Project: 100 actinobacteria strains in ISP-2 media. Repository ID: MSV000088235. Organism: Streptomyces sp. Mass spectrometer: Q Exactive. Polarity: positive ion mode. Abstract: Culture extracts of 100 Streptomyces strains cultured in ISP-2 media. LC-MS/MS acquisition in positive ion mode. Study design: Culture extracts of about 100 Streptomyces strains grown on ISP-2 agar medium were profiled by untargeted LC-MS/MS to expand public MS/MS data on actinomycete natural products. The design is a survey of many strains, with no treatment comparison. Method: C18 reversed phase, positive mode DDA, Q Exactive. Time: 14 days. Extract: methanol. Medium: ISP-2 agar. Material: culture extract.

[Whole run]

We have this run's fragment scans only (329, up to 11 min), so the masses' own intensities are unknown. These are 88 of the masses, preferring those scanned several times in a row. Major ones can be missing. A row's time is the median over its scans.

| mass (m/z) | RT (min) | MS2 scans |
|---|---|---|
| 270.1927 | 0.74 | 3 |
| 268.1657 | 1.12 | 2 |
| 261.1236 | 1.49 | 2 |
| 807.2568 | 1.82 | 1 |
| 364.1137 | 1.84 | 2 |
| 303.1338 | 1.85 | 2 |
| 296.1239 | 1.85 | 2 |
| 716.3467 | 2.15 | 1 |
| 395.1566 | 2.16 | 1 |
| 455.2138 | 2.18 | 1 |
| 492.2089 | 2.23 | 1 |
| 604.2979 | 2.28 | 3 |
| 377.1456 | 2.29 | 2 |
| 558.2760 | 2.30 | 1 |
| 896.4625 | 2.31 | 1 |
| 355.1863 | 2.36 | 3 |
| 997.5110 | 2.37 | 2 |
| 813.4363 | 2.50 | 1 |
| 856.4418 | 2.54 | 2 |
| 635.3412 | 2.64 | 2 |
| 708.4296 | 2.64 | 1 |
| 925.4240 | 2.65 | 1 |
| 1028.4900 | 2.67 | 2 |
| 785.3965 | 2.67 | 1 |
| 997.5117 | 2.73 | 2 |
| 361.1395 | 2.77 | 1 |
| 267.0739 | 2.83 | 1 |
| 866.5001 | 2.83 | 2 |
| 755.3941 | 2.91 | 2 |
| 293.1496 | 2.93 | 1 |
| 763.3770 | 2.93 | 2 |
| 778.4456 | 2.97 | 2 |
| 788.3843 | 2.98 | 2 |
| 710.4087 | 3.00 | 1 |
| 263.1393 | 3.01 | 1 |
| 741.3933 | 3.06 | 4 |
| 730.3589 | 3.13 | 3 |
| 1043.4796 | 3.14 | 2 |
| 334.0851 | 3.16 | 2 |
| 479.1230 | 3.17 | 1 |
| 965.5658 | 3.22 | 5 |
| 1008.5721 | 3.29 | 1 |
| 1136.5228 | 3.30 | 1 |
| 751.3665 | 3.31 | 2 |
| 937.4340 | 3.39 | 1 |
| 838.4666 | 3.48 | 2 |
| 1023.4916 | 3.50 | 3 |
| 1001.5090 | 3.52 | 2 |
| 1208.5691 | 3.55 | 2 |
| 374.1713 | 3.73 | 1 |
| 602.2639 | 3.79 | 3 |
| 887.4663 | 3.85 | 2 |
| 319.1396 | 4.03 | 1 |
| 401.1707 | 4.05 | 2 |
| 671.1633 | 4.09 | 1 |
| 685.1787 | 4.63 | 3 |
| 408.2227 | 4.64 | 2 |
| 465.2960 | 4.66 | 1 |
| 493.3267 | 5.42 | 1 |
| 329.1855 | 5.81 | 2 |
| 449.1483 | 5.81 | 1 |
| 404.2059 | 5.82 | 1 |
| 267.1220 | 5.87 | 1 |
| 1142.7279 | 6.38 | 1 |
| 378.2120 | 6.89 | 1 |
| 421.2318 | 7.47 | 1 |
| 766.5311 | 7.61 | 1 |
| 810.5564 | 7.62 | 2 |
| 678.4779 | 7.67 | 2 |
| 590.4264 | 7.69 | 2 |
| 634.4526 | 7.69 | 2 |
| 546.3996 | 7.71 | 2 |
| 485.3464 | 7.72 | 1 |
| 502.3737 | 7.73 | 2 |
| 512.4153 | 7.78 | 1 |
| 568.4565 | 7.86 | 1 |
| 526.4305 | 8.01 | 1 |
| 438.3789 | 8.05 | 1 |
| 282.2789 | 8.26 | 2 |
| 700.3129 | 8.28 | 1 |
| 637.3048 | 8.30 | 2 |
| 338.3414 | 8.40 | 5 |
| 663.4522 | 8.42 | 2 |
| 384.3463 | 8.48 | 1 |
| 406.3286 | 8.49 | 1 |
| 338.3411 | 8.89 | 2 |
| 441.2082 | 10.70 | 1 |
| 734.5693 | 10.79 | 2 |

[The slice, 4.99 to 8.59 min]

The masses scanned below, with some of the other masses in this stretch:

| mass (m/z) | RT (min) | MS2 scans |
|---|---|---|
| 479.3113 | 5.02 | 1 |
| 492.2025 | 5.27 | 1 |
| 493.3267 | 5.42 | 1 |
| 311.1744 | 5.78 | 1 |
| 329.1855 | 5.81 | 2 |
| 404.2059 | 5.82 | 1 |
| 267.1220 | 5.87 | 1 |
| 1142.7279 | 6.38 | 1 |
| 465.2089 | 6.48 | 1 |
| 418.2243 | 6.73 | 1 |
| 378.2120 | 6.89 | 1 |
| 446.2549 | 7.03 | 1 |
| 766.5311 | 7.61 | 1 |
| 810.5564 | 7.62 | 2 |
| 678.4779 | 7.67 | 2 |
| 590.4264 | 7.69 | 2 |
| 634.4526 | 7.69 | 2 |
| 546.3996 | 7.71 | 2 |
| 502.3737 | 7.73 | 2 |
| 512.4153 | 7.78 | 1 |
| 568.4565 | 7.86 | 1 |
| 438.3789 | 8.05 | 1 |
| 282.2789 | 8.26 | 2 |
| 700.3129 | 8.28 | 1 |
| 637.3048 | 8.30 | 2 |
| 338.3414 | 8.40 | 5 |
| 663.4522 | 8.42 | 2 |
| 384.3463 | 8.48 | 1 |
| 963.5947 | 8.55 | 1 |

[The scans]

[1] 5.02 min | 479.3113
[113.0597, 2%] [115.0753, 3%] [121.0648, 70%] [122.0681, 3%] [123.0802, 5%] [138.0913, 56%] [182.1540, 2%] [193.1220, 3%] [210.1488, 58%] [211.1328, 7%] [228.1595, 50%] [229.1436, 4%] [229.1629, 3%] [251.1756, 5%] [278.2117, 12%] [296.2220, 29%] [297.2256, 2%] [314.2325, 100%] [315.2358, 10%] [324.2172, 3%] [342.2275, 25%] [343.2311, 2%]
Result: Best ion formula, uncertain: C26H43N2O6+.
Annotated peaks: 121.0648 C8H9O+; 123.0802 C8H11O+; 138.0913 C8H12NO+; 210.1488 C12H20NO2+; 211.1328 C12H19O3+; 228.1595 C12H22NO3+; 229.1436 C12H21O4+; 251.1756 C14H23N2O2+; 278.2117 C17H28NO2+; 296.2220 C17H30NO3+; 314.2325 C17H32NO4+; 342.2275 C18H32NO5+

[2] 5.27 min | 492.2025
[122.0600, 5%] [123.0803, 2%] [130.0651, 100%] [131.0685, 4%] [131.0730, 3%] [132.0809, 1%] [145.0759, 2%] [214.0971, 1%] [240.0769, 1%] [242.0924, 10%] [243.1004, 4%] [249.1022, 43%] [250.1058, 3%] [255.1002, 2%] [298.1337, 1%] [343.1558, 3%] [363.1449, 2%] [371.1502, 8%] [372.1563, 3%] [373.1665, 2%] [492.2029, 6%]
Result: Best ion formula, uncertain: C28H30NO7+. This scan alone may not settle the call.
Annotated peaks: 122.0600 C7H8NO+; 130.0651 C9H8N+; 371.1502 C21H23O6+; 492.2029 C28H30NO7+ (precursor)

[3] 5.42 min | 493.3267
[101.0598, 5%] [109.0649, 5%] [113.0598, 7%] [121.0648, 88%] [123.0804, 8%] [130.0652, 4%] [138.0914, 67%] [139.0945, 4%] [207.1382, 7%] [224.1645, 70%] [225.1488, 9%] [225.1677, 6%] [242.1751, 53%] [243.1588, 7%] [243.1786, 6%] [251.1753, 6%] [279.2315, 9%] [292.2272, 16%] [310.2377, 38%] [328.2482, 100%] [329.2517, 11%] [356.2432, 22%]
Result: Best ion formula, uncertain: C27H45N2O6+.
Annotated peaks: 101.0598 C5H9O2+; 109.0649 C7H9O+; 113.0598 C6H9O2+; 121.0648 C8H9O+; 123.0804 C8H11O+; 130.0652 C9H8N+; 138.0914 C8H12NO+; 207.1382 C13H19O2+; 224.1645 C13H22NO2+; 225.1488 C13H21O3+; 242.1751 C13H24NO3+; 243.1588 C13H23O4+; 251.1753 C14H23N2O2+; 279.2315 C18H31O2+; 292.2272 C18H30NO2+; 310.2377 C18H32NO3+; 328.2482 C18H34NO4+; 356.2432 C19H34NO5+

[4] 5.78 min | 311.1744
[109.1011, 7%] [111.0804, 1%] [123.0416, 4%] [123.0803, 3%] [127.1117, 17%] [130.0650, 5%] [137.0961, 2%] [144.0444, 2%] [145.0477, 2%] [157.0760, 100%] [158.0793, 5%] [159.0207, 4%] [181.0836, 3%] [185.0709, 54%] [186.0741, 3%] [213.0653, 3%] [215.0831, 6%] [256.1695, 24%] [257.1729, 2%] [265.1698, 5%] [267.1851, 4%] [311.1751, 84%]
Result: Best ion formula, uncertain: C19H23N2O2+. This ion alone may not settle the call.
Annotated peaks: 109.1011 C8H13+; 127.1117 C8H15O+; 130.0650 C9H8N+; 157.0760 C10H9N2+; 185.0709 C11H9N2O+; 256.1695 C17H22NO+ loss of C2HNO; 265.1698 C18H21N2+ loss of CH2O2; 311.1751 C19H23N2O2+ (precursor)

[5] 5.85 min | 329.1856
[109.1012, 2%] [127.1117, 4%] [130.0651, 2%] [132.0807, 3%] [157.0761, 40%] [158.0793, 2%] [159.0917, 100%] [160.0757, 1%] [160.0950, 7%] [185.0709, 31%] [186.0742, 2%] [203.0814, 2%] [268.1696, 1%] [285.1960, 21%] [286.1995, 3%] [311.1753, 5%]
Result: C19H25N2O3+; most likely C19H24N2O3 as [M+H]+. No structure assigned.
Annotated peaks: 157.0761 C10H9N2+; 159.0917 C10H11N2+; 185.0709 C11H9N2O+; 285.1960 C18H25N2O+ loss of CO2; 311.1753 C19H23N2O2+ loss of H2O

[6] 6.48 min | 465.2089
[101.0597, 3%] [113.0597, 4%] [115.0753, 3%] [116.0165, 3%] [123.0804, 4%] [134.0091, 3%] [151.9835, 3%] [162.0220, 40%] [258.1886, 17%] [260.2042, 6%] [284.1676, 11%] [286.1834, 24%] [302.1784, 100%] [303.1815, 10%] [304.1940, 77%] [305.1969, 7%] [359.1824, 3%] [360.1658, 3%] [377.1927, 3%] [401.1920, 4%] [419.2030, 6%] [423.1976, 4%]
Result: Ranked ion formulas (unconfirmed): C20H37N2O6S2+, score 0.12.

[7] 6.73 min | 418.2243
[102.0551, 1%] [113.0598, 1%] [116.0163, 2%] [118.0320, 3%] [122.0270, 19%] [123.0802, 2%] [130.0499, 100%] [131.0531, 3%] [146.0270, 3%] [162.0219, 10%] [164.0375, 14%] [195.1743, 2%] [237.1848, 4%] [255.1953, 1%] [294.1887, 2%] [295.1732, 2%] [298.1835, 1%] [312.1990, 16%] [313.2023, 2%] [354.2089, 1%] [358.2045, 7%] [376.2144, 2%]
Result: Low-mass fragments fit 130.0499 C5H8NO3+. Ranked ion formulas (unconfirmed): C20H36NO6S+, score 0.39.

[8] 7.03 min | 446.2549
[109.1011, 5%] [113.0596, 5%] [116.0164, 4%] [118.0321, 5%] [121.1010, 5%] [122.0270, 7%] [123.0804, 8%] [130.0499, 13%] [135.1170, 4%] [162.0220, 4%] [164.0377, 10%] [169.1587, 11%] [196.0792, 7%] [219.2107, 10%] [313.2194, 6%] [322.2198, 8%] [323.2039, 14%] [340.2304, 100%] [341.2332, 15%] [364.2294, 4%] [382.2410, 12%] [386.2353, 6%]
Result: Low-mass fragments fit 130.0499 C5H8NO3+, 121.1010 C9H13+. Ranked ion formulas (unconfirmed): C22H40NO6S+, score 0.34.

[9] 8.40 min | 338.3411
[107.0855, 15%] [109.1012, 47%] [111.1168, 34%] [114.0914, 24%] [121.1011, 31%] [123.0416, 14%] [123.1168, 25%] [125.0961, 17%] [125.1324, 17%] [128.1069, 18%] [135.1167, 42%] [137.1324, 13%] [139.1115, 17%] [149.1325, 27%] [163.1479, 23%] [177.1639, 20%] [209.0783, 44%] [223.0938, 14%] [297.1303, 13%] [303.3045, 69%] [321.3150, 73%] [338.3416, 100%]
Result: [M+H]+ of C22H43NO. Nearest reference: FA 22:1 amide; the fit is partial. The chain is known only by its carbons and double bonds.
Annotated peaks: 109.1012 C8H13+; 111.1168 C8H15+; 114.0914 C6H12NO+; 121.1011 C9H13+; 123.1168 C9H15+; 125.1324 C9H17+; 128.1069 C7H14NO+; 135.1167 C10H15+; 137.1324 C10H17+; 139.1115 C9H15O+; 149.1325 C11H17+; 163.1479 C12H19+; 177.1639 C13H21+; 303.3045 C22H39+ loss of H2O + NH3; 321.3150 C22H41O+ loss of NH3; 338.3416 C22H44NO+ (precursor)

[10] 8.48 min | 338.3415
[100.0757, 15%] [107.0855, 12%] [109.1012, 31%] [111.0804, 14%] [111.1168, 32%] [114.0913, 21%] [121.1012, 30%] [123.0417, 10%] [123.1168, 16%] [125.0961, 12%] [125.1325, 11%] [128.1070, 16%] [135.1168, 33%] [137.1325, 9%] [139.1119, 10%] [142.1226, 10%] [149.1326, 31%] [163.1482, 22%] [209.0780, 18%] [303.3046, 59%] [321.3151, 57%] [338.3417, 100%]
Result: Level 3: C22H43NO | [M+H]+ | FA 22:1 amide or isomer.
Annotated peaks: 109.1012 C8H13+; 111.1168 C8H15+; 114.0913 C6H12NO+; 121.1012 C9H13+; 123.1168 C9H15+; 125.1325 C9H17+; 128.1070 C7H14NO+; 135.1168 C10H15+; 137.1325 C10H17+; 139.1119 C9H15O+; 142.1226 C8H16NO+; 149.1326 C11H17+; 163.1482 C12H19+; 303.3046 C22H39+ loss of H2O + NH3; 321.3151 C22H41O+ loss of NH3; 338.3417 C22H44NO+ (precursor)

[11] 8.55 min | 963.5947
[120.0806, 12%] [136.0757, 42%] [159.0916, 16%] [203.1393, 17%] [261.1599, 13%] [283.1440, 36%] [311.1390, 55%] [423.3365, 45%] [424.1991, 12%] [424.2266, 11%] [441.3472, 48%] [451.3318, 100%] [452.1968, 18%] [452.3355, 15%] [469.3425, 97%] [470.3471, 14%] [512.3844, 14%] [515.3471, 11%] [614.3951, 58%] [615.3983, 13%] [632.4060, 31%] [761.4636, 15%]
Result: Low-mass fragments fit 159.0916 C10H11N2+, 136.0757 C8H10NO+, 120.0806 C8H10N+.

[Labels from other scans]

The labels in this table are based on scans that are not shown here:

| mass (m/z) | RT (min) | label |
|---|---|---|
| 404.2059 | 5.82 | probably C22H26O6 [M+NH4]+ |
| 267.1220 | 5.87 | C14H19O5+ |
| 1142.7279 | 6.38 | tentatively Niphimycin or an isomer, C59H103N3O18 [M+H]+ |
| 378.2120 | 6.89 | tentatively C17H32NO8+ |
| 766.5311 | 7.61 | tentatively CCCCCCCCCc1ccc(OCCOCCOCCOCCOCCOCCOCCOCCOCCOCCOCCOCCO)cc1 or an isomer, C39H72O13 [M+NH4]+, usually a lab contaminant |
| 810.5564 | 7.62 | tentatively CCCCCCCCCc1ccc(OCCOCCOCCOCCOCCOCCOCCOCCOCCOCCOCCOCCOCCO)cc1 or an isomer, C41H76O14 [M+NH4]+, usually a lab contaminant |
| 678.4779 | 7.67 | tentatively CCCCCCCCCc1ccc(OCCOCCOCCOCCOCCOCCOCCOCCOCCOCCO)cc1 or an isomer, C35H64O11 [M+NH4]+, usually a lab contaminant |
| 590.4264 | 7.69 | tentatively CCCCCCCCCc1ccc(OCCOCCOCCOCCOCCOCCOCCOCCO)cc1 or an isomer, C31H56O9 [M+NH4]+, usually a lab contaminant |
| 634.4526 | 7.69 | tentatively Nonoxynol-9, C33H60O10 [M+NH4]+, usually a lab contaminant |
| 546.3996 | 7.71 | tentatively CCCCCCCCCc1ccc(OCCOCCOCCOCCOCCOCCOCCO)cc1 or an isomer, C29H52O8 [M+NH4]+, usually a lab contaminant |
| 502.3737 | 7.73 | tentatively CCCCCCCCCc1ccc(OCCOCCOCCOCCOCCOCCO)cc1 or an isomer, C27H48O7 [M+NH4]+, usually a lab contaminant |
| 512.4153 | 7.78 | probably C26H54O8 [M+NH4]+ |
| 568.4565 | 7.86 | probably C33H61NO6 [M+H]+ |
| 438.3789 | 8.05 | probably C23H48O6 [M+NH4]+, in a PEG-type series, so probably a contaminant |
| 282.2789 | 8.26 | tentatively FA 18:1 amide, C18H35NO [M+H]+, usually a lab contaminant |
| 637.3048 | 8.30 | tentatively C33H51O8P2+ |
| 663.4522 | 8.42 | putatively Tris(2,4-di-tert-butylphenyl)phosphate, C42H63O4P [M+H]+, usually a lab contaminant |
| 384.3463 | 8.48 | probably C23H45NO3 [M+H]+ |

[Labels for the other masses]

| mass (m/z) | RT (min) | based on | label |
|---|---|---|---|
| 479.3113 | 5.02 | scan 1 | tentatively C26H43N2O6+ |
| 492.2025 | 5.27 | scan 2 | tentatively C28H30NO7+ |
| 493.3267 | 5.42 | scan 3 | tentatively C27H45N2O6+ |
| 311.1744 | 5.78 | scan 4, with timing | probably [M+H-H2O]+ of the molecule that gives 329.1855 (C19H24N2O3) |
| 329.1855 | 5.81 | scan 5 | probably C19H24N2O3 [M+H]+ |
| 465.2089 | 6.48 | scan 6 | unassigned |
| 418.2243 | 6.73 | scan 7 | unassigned |
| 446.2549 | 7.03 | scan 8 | unassigned |
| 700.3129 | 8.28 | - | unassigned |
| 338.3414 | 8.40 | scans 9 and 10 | tentatively FA 22:1 amide or an isomer, C22H43NO [M+H]+, usually a lab contaminant |
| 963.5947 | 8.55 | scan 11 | unassigned |

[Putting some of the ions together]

- At 5.81 min, 2 masses probably come from one molecule, C19H24N2O3: 329.1855 [M+H]+ and 311.1744 [M+H-H2O]+.